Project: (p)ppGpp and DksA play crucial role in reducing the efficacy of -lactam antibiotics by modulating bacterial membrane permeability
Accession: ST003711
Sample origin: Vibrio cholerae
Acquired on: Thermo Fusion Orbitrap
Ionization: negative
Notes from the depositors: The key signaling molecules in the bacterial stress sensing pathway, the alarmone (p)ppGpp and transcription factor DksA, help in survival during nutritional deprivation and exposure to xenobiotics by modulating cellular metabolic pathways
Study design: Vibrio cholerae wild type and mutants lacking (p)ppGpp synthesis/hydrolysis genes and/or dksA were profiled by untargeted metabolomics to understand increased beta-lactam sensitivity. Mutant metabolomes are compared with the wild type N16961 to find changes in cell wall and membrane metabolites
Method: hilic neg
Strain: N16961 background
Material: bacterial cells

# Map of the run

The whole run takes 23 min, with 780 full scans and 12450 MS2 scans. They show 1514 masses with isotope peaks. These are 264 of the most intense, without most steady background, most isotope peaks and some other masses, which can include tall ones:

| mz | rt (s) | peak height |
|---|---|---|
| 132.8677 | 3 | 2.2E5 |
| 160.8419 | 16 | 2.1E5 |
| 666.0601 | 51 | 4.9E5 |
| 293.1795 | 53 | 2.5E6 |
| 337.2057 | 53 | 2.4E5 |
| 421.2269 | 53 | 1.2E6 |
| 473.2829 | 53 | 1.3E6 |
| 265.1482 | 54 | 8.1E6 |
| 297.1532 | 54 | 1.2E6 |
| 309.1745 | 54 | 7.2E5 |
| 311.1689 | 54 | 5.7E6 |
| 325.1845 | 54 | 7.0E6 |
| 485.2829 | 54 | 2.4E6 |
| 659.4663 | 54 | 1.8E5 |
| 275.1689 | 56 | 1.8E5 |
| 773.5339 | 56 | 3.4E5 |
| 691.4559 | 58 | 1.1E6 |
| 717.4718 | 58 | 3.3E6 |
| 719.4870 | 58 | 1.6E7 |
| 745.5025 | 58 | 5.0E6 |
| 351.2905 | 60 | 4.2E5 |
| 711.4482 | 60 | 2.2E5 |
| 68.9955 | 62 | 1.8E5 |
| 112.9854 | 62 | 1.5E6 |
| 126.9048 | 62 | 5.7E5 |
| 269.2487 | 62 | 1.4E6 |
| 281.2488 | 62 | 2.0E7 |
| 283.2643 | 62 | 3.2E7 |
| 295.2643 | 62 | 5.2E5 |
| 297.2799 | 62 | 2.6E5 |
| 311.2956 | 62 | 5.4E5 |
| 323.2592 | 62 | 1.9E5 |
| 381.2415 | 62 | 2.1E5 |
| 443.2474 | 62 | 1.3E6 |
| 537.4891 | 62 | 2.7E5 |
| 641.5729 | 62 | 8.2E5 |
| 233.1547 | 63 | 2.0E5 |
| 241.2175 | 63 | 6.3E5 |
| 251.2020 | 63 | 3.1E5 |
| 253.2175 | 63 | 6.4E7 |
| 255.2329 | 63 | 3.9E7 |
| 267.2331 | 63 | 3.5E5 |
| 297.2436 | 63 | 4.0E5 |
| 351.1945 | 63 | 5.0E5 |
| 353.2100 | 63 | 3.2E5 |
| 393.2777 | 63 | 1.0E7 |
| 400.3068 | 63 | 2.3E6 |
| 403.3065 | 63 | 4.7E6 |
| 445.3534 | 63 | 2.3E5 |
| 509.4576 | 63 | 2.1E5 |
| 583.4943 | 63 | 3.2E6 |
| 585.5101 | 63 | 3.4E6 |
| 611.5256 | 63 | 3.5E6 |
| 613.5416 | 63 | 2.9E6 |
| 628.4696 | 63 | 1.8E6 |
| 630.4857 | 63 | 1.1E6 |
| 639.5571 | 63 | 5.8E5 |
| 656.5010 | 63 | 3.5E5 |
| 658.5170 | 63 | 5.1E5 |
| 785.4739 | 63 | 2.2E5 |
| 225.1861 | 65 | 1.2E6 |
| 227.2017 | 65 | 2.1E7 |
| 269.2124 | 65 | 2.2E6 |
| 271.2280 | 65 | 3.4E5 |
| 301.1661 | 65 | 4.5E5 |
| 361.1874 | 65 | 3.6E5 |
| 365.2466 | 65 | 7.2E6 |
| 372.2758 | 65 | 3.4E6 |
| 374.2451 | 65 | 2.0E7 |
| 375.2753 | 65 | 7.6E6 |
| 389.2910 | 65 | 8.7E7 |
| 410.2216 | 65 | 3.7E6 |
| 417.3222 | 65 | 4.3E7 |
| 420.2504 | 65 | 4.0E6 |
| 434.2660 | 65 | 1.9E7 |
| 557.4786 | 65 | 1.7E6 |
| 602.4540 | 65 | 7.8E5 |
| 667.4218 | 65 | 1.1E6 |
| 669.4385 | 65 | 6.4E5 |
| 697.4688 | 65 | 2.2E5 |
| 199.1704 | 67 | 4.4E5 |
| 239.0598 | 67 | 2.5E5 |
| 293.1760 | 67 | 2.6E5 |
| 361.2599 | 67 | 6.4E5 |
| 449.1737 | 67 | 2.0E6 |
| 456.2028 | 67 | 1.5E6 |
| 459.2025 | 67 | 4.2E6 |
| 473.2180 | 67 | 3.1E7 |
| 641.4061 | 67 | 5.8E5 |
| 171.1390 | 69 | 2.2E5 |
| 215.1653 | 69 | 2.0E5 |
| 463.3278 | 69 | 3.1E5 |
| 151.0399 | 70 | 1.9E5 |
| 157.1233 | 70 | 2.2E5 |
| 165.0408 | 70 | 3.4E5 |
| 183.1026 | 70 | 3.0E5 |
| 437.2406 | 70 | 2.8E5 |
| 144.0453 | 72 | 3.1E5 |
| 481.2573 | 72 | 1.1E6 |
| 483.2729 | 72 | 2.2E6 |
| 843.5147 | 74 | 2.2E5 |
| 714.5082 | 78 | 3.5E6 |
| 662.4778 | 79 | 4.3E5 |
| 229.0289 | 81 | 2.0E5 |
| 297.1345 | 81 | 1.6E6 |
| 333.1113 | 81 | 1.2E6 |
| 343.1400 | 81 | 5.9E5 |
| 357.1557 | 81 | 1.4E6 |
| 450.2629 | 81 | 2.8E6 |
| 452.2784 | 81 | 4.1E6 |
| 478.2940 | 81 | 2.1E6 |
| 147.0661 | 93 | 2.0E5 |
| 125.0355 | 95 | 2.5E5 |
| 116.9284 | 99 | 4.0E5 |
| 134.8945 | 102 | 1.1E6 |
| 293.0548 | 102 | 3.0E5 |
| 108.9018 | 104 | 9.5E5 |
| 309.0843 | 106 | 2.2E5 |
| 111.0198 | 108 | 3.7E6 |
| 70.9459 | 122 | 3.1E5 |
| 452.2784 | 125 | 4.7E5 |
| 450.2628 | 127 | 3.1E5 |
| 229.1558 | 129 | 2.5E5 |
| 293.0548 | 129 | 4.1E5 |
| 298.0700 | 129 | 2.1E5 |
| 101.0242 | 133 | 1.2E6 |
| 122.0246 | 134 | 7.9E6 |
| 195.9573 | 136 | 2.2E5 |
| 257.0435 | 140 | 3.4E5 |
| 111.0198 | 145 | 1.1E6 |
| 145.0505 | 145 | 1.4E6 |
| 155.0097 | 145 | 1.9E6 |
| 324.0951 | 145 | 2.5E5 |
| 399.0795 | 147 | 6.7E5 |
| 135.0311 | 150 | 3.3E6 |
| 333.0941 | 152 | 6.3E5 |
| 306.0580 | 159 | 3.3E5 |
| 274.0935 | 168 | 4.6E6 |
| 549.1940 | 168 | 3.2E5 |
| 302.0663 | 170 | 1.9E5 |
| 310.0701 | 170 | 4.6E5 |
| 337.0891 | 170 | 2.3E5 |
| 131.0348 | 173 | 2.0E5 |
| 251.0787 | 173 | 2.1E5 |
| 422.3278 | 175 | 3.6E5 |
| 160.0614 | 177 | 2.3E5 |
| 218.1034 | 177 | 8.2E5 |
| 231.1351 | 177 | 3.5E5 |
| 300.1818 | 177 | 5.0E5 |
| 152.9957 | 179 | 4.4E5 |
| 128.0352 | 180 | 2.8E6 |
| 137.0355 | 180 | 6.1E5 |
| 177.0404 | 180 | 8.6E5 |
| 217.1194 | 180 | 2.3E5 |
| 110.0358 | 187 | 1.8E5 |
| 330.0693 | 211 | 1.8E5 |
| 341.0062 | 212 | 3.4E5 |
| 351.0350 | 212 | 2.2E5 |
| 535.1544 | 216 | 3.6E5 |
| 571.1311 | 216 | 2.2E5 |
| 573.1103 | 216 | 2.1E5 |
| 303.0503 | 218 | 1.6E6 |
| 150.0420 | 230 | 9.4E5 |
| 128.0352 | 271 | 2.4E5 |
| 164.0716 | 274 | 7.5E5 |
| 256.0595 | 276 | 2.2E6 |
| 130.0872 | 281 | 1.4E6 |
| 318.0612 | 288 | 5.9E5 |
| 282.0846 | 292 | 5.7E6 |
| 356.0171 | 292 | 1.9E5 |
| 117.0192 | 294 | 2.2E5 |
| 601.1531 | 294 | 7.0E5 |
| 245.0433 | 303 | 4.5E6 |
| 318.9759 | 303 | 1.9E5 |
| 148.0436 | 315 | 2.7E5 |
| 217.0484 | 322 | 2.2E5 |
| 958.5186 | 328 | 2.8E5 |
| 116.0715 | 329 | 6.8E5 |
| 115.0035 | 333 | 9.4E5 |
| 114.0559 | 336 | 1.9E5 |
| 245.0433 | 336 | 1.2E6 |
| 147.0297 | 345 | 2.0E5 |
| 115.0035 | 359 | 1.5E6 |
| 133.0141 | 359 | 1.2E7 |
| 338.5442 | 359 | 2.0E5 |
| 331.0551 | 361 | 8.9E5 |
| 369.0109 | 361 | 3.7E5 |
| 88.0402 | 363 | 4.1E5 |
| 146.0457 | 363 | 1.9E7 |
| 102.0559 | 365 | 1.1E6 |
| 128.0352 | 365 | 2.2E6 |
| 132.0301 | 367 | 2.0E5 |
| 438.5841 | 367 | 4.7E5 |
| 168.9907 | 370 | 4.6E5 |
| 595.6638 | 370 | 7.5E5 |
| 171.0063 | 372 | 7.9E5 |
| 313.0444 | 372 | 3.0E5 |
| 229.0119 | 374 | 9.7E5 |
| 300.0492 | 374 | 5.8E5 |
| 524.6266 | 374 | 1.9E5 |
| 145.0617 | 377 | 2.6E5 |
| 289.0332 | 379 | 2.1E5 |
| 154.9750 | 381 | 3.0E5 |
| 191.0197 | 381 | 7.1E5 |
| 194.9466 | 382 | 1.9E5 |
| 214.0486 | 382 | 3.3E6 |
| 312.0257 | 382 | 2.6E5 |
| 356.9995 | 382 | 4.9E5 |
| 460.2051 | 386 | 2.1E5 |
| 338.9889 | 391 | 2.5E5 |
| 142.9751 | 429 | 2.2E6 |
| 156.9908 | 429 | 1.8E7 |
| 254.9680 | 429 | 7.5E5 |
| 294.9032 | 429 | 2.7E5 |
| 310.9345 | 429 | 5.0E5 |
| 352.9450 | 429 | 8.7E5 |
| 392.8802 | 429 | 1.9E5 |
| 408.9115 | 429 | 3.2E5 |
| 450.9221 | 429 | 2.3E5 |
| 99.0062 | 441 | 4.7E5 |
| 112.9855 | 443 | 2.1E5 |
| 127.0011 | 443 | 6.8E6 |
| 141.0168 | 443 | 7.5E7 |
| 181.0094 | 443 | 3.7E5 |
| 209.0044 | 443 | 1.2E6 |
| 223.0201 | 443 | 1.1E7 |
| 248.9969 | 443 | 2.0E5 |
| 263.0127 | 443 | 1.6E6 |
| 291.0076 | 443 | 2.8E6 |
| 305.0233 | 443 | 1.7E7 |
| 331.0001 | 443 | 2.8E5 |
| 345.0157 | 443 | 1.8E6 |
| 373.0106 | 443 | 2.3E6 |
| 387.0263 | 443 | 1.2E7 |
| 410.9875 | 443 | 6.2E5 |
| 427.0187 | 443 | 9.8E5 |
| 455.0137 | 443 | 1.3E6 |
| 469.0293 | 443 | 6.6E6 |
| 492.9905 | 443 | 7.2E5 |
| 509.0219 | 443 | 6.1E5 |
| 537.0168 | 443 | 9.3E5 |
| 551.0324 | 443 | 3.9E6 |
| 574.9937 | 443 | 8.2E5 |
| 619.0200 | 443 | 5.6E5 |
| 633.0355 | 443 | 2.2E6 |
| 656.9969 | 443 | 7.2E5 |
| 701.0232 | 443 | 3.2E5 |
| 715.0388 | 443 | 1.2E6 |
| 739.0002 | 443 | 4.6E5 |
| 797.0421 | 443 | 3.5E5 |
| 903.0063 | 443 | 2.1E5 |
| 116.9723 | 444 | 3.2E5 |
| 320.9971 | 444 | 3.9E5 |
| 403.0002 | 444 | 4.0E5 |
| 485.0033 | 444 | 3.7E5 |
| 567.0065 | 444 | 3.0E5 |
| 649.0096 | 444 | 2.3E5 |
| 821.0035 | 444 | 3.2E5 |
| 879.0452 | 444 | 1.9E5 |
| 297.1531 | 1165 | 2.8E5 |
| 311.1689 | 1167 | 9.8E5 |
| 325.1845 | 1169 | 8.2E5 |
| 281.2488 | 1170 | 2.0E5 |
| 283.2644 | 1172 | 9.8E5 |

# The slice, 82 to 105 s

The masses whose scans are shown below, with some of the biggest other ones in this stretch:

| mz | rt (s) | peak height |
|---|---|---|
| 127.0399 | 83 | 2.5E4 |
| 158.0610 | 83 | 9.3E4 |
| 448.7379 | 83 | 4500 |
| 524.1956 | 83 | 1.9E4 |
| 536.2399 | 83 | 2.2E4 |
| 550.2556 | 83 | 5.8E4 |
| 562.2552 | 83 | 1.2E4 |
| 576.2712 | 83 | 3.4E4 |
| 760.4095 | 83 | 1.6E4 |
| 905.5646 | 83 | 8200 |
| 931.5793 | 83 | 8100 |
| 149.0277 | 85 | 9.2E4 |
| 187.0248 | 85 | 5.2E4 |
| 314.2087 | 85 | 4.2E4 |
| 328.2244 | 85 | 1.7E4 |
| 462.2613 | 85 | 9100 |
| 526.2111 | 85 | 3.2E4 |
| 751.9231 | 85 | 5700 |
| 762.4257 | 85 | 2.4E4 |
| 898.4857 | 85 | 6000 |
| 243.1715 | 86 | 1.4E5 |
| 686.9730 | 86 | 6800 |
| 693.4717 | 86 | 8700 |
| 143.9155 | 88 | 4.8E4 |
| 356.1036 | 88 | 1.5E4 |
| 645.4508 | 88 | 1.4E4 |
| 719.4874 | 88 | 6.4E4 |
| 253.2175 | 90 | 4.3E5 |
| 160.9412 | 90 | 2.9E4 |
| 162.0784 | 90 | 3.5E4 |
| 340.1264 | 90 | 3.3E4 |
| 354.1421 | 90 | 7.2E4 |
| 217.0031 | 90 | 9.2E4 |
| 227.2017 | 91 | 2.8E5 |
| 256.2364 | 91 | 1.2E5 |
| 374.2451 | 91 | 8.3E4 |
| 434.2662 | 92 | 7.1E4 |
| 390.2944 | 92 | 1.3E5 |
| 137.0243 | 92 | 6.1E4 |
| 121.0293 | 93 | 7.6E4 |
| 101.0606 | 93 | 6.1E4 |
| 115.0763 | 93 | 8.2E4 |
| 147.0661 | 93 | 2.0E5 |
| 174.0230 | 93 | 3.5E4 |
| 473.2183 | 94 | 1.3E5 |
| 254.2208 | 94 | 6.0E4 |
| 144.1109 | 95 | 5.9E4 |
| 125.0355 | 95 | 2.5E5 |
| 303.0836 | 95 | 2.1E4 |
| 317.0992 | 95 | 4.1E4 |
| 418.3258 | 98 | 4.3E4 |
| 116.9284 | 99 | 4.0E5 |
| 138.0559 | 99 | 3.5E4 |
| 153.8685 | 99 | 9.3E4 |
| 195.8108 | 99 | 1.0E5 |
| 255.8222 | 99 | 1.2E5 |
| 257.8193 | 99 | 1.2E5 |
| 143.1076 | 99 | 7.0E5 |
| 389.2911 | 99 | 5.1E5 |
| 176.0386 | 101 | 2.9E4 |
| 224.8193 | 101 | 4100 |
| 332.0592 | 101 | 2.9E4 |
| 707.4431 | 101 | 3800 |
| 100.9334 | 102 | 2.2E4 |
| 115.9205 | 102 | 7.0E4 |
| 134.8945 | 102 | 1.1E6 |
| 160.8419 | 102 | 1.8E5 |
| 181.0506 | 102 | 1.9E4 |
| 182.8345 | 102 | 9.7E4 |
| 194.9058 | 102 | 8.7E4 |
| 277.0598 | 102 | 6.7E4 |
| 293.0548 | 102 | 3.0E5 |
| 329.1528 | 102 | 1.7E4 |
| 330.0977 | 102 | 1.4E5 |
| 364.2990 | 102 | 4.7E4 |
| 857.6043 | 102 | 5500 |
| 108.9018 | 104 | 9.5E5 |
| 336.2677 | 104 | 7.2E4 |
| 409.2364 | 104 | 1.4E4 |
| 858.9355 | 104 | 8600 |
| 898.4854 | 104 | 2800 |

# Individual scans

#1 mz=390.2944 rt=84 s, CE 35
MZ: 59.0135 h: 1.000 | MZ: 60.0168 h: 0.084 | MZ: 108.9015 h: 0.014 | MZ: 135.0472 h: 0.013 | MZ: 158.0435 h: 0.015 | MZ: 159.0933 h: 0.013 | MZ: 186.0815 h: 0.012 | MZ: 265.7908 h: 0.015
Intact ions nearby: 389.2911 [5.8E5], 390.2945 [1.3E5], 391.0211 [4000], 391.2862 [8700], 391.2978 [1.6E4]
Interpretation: The ion is C21H41O6-. What was isolated is the M+1 isotope of that ion. Estimated probability 0.96.

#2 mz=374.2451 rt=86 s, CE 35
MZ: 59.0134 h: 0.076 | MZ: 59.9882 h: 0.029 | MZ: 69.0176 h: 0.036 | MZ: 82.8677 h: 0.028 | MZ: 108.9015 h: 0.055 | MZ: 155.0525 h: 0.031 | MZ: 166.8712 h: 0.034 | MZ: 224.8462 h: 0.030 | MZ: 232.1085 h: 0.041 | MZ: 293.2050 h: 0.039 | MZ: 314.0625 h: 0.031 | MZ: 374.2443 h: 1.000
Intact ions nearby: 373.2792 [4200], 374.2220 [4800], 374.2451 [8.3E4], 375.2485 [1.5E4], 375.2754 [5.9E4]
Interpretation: Ion formula probably C21H32N3O3-. This scan alone may not settle the call.

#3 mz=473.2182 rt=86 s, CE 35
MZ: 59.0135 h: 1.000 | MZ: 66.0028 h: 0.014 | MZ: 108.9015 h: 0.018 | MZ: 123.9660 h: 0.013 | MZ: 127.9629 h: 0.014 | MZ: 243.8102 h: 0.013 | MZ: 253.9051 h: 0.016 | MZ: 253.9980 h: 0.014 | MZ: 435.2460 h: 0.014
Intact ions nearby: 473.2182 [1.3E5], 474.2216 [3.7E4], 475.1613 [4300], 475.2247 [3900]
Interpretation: Ion formula probably C26H33O8-. This scan alone may not settle the call. Estimated probability 0.71.
Assigned peaks: 59.0135: C2H3O2-

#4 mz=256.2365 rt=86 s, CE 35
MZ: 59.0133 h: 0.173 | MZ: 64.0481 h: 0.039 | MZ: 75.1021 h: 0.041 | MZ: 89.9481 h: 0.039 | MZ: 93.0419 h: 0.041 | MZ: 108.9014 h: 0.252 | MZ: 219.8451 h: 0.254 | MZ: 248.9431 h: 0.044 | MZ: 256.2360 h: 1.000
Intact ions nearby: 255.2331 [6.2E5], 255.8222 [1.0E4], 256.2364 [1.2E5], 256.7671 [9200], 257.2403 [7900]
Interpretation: The ion is C16H31O2-. What was isolated is the M+1 isotope of that ion.

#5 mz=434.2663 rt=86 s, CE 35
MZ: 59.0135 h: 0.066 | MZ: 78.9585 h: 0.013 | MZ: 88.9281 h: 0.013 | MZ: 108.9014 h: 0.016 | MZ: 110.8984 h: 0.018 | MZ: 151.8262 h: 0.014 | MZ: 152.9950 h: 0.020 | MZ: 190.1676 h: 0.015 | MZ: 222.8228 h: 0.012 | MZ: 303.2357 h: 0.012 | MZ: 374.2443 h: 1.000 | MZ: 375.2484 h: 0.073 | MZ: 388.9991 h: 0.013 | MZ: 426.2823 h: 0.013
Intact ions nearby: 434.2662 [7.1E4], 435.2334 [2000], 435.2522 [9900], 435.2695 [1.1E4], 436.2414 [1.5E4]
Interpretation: Ion formula probably C23H36N3O5-. This ion alone may not settle the call. Estimated probability 0.71.
Assigned peaks: 59.0135: C2H3O2-; 374.2443: C21H32N3O3- (loss of C2H4O2)

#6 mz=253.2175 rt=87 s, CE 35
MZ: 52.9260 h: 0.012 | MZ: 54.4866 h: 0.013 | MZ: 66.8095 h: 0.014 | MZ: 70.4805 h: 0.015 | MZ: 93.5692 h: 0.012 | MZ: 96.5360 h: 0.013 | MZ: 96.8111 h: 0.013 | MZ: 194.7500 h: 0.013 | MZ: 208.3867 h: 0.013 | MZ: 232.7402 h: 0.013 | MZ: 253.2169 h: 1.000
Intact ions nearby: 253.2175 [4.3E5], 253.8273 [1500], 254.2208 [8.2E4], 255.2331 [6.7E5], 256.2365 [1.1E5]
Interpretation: Ion formula probably C16H29O2-. This scan alone may not settle the call.

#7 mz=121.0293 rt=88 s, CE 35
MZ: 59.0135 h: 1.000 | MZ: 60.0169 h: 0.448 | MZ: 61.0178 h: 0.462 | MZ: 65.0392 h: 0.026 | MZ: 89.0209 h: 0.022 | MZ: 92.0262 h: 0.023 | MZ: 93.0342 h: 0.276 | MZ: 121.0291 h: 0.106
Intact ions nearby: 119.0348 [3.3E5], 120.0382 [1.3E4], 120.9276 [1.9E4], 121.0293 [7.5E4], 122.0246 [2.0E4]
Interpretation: Ion C7H5O2-, likely [M-H]- of C7H6O2; structure open.

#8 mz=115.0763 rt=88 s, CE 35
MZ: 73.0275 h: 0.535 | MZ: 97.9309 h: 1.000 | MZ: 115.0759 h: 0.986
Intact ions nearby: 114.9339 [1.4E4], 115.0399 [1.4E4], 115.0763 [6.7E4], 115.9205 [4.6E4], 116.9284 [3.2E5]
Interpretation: The ion is C6H11O2-. This scan alone may not settle the call.

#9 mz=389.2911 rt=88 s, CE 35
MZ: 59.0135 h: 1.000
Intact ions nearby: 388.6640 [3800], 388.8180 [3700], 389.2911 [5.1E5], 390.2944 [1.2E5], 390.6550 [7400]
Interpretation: The ion is C21H41O6-. This scan alone may not settle the call. Estimated probability 0.95.
Assigned peaks: 59.0135: C2H3O2-

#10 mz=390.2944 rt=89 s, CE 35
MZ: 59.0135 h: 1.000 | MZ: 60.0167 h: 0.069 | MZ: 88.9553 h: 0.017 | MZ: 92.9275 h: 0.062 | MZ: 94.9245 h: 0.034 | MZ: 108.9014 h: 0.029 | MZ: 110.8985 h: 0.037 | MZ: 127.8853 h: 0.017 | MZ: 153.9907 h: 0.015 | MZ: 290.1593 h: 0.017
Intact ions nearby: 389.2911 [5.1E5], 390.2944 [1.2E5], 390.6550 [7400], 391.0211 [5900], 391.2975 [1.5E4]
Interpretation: The ion is C21H41O6-. What was isolated is the M+1 isotope of that ion. Estimated probability 0.95.

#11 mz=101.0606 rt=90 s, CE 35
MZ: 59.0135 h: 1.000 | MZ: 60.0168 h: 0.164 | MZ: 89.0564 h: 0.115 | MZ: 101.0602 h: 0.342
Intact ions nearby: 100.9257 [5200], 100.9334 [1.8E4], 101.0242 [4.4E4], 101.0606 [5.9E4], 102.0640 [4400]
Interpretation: Ion C5H9O2-, likely [M-H]- of C5H10O2; structure open. Estimated probability 0.80. The spectrum may be mixed.
Assigned peaks: 59.0135: C2H3O2- (loss of C3H6); 101.0602: C5H9O2- precursor

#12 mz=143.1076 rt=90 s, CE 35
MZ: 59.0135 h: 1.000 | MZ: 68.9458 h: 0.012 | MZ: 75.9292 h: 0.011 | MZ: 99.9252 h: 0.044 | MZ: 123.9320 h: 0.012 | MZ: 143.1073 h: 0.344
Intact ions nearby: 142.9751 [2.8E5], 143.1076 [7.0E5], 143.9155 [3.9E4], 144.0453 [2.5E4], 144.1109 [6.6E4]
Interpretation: Ion C8H15O2-, likely [M-H]- of C8H16O2; structure open. Estimated probability 0.85.
Possible structures for C8H16O2 [M-H]- (probability): Hexyl acetate, CCCCCCOC(C)=O 25%; other 75%
Assigned peaks: 59.0135: C2H3O2- (loss of C6H12); 143.1073: C8H15O2- precursor

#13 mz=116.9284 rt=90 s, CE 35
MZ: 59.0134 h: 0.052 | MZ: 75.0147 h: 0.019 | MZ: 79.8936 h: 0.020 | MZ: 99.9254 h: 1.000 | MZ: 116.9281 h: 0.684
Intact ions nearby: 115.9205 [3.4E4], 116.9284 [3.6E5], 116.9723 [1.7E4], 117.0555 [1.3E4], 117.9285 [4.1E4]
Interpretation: Likely inorganic or metal-containing ion. Estimated probability 0.65.

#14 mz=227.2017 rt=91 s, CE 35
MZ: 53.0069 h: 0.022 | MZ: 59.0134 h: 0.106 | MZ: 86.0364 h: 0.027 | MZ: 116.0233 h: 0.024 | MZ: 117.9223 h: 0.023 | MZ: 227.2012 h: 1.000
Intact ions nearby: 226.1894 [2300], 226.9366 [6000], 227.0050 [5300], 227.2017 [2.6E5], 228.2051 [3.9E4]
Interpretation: Ion C14H27O2-, likely [M-H]- of C14H28O2; structure open. Estimated probability 0.73.
Possible structures for C14H28O2 [M-H]- (probability): Dodecyl acetate, CCCCCCCCCCCCOC(C)=O 25%; dodecan-6-yl acetate, CCCCCCC(CCCCC)OC(C)=O 4%; 10-methylundecyl acetate, CC(=O)OCCCCCCCCCC(C)C 3%; other 68%
Assigned peaks: 59.0134: C2H3O2-; 227.2012: C14H27O2- precursor

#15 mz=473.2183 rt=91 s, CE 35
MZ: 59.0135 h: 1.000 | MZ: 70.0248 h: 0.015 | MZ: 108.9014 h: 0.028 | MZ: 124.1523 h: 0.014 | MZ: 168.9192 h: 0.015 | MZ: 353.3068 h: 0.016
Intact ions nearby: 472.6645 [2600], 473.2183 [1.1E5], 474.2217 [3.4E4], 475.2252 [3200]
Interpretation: Ion formula probably C26H33O8-. This scan alone may not settle the call. Estimated probability 0.71.
Assigned peaks: 59.0135: C2H3O2-

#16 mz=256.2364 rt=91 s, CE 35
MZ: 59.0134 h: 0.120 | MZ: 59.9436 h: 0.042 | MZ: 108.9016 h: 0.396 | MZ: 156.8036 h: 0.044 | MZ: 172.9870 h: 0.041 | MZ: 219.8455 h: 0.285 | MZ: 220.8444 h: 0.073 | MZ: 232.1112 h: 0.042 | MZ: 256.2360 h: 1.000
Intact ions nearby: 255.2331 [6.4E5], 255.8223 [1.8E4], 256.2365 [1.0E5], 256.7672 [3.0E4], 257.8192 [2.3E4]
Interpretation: The ion is C16H31O2-. What was isolated is the M+1 isotope of that ion.

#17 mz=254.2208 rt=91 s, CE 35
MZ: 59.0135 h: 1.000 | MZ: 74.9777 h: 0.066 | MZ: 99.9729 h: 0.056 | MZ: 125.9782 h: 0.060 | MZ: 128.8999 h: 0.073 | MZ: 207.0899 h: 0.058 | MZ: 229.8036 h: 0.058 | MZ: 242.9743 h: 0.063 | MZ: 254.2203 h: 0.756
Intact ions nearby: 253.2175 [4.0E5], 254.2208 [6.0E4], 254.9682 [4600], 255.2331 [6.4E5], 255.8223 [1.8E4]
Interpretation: Ion formula probably C16H29O2-. What was isolated is the M+1 isotope of that ion. Estimated probability 0.77.

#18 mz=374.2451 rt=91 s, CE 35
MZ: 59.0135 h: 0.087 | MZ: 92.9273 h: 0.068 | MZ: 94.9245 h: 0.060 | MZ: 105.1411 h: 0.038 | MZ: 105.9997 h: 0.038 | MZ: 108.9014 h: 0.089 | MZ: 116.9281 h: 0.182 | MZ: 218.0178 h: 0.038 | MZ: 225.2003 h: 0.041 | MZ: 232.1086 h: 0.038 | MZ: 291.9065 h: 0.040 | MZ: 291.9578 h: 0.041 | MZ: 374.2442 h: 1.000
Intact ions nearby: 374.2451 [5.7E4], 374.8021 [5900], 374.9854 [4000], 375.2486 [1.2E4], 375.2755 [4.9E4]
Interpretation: Ion formula probably C21H32N3O3-. This scan alone may not settle the call.

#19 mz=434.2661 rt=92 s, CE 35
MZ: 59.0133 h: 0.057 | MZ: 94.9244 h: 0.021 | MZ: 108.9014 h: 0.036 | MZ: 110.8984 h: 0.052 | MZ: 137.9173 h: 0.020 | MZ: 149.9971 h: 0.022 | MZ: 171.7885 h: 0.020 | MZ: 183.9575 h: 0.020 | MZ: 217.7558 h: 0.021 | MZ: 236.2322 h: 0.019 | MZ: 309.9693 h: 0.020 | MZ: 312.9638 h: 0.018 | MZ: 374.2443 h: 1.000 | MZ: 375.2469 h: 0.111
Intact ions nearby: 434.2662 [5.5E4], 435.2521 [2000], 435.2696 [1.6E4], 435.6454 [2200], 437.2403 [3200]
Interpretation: Ion formula probably C23H36N3O5-. This ion alone may not settle the call. Estimated probability 0.58.
Assigned peaks: 59.0133: C2H3O2-; 374.2443: C21H32N3O3- (loss of C2H4O2)

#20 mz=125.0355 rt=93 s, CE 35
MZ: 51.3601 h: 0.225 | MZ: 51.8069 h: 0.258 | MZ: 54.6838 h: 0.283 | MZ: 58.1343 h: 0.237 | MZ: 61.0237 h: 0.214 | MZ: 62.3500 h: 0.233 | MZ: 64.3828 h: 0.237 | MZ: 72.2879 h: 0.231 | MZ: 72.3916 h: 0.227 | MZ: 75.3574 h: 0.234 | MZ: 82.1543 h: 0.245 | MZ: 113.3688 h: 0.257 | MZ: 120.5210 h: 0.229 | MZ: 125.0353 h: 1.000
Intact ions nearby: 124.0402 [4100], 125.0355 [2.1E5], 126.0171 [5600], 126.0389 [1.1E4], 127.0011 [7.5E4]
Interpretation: Ion formula probably C5H5N2O2-. This scan alone may not settle the call. Some main peaks are unassigned, so the spectrum may be mixed.

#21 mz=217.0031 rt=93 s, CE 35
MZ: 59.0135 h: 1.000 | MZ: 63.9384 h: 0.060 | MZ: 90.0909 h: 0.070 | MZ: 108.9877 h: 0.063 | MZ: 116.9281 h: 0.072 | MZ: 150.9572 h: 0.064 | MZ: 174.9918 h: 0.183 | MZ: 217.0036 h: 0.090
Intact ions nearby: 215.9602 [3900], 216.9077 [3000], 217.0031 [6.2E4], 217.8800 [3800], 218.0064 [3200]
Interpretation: Mass differences fit C2H2O to 174.9918. Ranked ion formulas (unconfirmed): C4H11O6P2- 0.10. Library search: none.

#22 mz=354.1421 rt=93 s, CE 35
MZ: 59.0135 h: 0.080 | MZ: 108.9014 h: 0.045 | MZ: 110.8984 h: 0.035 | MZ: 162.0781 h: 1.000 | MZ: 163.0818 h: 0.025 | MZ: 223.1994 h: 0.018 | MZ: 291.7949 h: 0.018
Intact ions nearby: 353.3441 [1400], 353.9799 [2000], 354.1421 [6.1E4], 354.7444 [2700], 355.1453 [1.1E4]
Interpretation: Ion C14H20N5O6-, likely [M+CH3COO]- of C12H17N5O4; structure open. Estimated probability 0.75.
Possible structures for C12H17N5O4 [M+CH3COO]- (probability): N6,N6-Dimethyladenosine, CN(C)c1ncnc2c1ncn2C1OC(CO)C(O)C1O 18%; n6-ethyladenosine, CCNc1ncnc2c1ncn2C1OC(CO)C(O)C1O 4%; other 78%
Assigned peaks: 59.0135: C2H3O2-; 162.0781: C7H8N5-

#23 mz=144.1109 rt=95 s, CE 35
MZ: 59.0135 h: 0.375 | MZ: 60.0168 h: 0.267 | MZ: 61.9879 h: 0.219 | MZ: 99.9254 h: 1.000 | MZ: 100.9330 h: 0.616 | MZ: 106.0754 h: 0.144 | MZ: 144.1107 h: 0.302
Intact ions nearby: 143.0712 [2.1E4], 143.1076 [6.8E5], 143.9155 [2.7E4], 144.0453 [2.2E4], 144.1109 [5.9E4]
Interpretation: The ion is C8H15O2-. What was isolated is the M+1 isotope of that ion. The spectrum may be mixed.

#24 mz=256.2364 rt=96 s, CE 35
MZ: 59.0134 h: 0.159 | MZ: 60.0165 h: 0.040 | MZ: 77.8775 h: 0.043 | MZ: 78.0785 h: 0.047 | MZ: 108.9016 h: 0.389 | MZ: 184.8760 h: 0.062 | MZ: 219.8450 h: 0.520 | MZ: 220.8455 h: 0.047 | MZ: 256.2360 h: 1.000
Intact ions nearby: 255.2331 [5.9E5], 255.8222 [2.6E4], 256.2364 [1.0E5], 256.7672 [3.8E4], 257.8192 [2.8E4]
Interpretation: The ion is C16H31O2-. What was isolated is the M+1 isotope of that ion.

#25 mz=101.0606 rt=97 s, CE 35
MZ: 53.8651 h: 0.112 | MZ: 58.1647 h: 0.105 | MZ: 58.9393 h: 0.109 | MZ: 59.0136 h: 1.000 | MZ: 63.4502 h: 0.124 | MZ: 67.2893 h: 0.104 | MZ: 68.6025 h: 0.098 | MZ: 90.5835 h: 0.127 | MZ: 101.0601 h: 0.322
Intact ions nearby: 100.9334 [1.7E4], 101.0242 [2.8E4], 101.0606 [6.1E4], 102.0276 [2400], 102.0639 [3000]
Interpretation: Ion C5H9O2-, likely [M-H]- of C5H10O2; structure open. This scan alone may not settle the call. Estimated probability 0.77.
Assigned peaks: 59.0136: C2H3O2- (loss of C3H6); 101.0601: C5H9O2- precursor

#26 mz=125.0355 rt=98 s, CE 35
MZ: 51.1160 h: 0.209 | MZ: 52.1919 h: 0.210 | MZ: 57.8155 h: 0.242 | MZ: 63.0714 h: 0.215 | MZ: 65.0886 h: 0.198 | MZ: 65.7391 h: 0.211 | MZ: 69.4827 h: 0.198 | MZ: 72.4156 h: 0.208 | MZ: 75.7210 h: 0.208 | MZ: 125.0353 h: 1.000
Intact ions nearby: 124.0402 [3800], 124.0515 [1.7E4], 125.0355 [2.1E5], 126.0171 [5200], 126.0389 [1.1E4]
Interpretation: Ion formula probably C5H5N2O2-. This scan alone may not settle the call. Some main peaks are unassigned, so the spectrum may be mixed.

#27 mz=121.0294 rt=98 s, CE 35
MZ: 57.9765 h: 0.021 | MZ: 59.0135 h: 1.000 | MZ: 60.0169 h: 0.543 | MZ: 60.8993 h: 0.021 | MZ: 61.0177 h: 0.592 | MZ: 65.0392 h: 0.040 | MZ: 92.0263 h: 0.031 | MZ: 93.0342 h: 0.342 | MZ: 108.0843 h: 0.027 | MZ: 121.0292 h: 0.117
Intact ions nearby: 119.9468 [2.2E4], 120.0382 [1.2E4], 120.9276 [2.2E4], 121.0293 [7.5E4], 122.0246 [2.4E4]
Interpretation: Ion C7H5O2-, likely [M-H]- of C7H6O2; structure open.

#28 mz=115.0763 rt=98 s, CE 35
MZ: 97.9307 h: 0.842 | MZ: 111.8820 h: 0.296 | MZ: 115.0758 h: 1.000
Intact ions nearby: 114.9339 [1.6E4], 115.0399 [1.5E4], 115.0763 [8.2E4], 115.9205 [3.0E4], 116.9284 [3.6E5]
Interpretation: Ion formula probably C6H11O2-. This scan alone may not settle the call.

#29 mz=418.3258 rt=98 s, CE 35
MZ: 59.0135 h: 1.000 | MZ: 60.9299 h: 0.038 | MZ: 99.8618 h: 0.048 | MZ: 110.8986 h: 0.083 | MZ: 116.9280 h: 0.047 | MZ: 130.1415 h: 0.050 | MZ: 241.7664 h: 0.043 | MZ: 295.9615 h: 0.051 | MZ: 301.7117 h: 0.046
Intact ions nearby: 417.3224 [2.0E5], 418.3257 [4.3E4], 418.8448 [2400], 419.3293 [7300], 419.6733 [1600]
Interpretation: Ion formula probably C23H45O6-. What was isolated is the M+1 isotope of that ion. Estimated probability 0.88.

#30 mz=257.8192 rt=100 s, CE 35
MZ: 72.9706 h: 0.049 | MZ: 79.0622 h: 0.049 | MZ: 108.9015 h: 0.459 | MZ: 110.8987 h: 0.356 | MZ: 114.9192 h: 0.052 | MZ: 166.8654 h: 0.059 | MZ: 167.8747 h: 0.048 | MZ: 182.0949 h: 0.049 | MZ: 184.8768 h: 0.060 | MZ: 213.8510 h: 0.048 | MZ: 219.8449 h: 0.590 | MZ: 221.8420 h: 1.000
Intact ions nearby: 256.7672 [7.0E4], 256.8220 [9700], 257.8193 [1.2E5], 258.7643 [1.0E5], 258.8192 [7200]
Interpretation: Likely inorganic or metal-containing ion. Estimated probability 0.80.

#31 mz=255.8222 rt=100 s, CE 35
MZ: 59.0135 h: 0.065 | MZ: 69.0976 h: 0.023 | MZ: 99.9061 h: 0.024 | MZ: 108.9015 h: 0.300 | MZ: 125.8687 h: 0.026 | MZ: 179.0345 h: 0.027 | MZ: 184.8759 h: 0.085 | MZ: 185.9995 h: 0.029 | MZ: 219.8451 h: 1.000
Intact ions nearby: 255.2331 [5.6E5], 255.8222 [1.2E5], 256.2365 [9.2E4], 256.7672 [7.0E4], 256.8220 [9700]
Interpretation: Likely inorganic or metal-containing ion. This scan alone may not settle the call. Estimated probability 0.78. The spectrum may be mixed.

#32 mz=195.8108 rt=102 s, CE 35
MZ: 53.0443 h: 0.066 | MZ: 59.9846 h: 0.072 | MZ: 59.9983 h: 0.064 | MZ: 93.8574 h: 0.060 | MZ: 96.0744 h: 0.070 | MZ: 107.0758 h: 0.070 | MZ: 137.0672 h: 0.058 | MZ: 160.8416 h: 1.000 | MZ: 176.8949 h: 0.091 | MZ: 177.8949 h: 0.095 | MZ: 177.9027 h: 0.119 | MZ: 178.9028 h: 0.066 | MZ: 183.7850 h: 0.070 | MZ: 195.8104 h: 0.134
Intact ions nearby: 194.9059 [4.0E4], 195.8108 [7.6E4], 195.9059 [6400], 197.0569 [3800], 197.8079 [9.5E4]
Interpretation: Likely inorganic or metal-containing ion. Estimated probability 0.80.

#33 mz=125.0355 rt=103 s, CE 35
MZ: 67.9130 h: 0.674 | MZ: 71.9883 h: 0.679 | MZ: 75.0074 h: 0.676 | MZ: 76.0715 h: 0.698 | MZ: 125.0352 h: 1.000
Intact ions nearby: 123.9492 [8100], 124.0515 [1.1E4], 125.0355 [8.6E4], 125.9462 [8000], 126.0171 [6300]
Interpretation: Ion formula probably C5H5N2O2-. This scan alone may not settle the call. Some main peaks are unassigned, so the spectrum may be mixed.

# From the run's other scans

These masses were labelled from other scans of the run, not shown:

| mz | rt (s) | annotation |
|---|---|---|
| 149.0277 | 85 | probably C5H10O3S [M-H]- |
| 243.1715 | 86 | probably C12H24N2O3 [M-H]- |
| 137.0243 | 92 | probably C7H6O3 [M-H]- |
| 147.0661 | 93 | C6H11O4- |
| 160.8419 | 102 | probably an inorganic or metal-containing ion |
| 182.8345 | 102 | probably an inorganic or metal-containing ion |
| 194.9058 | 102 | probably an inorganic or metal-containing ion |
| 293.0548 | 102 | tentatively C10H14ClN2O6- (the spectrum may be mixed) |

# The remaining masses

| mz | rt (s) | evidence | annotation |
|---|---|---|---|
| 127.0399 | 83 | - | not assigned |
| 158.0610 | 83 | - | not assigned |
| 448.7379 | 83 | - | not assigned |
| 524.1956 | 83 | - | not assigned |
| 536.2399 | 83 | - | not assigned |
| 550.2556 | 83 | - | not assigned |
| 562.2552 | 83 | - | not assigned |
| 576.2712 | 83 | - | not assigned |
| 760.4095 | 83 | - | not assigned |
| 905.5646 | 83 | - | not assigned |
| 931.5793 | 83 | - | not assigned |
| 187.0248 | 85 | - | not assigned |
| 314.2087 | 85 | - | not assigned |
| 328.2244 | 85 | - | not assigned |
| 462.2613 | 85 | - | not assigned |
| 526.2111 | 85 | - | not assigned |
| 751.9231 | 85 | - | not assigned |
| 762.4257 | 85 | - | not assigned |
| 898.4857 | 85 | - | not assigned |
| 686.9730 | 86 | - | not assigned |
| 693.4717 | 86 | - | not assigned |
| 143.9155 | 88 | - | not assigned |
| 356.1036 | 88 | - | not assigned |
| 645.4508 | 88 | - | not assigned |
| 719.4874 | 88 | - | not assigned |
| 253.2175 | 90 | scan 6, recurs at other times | tentatively C16H29O2- (perhaps background, or a peak's tail) |
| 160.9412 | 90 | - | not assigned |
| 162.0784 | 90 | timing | probably an in-source fragment of the molecule that gives 354.1421 (C12H17N5O4) |
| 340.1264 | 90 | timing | probably [M+HCOO]- of the molecule that gives 354.1421 (C12H17N5O4) |
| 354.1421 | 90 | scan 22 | probably C12H17N5O4 [M+CH3COO]- |
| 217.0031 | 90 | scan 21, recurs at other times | not assigned (perhaps background, or a peak's tail) |
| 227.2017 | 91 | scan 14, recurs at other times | probably C14H28O2 [M-H]- (perhaps background, or a peak's tail) |
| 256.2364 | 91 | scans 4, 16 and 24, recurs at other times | perhaps an isotope peak of C16H31O2- (perhaps background, or a peak's tail) |
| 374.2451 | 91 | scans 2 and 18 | tentatively C21H32N3O3- |
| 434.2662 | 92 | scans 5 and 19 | tentatively C23H36N3O5- |
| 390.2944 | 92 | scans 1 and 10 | perhaps an isotope peak of C21H41O6- |
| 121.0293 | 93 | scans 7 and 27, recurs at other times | probably C7H6O2 [M-H]- (perhaps background, or a peak's tail) |
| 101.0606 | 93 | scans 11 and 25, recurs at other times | probably C5H10O2 [M-H]- (the spectrum may be mixed) (perhaps background, or a peak's tail) |
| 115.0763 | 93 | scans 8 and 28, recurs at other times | probably C6H11O2- (perhaps background, or a peak's tail) |
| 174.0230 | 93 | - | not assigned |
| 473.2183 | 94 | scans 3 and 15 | tentatively C26H33O8- |
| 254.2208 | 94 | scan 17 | perhaps an isotope peak of C16H29O2- |
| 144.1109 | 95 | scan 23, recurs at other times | perhaps an isotope peak of C8H15O2- (perhaps background, or a peak's tail) |
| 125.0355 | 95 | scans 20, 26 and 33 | tentatively C5H5N2O2- (the spectrum may be mixed) |
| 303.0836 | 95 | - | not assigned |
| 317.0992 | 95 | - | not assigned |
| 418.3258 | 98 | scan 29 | perhaps an isotope peak of C23H45O6- |
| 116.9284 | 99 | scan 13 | probably an inorganic or metal-containing ion |
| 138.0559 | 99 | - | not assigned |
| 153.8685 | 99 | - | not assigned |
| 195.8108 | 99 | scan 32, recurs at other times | probably an inorganic or metal-containing ion (perhaps background, or a peak's tail) |
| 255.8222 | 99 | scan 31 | probably an inorganic or metal-containing ion |
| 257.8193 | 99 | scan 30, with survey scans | probably an isotope peak of 255.8222 |
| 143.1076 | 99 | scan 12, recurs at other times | probably C8H16O2 [M-H]- (perhaps background, or a peak's tail) |
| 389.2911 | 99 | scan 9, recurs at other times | probably C21H41O6- (perhaps background, or a peak's tail) |
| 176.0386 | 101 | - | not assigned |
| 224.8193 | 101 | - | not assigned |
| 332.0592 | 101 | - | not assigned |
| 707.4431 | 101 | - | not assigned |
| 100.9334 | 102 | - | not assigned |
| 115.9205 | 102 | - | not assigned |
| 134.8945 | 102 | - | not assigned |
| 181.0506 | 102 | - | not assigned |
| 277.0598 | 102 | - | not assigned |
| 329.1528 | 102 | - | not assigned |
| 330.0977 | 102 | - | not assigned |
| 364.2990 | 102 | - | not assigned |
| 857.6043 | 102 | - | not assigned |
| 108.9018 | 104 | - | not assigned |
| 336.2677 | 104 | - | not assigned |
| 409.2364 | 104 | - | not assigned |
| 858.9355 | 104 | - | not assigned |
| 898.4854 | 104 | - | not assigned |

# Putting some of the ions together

- At 90 s, 3 masses probably come from one molecule, C12H17N5O4: 354.1421 [M+CH3COO]-, 340.1264 [M+HCOO]- and 162.0784 fragment.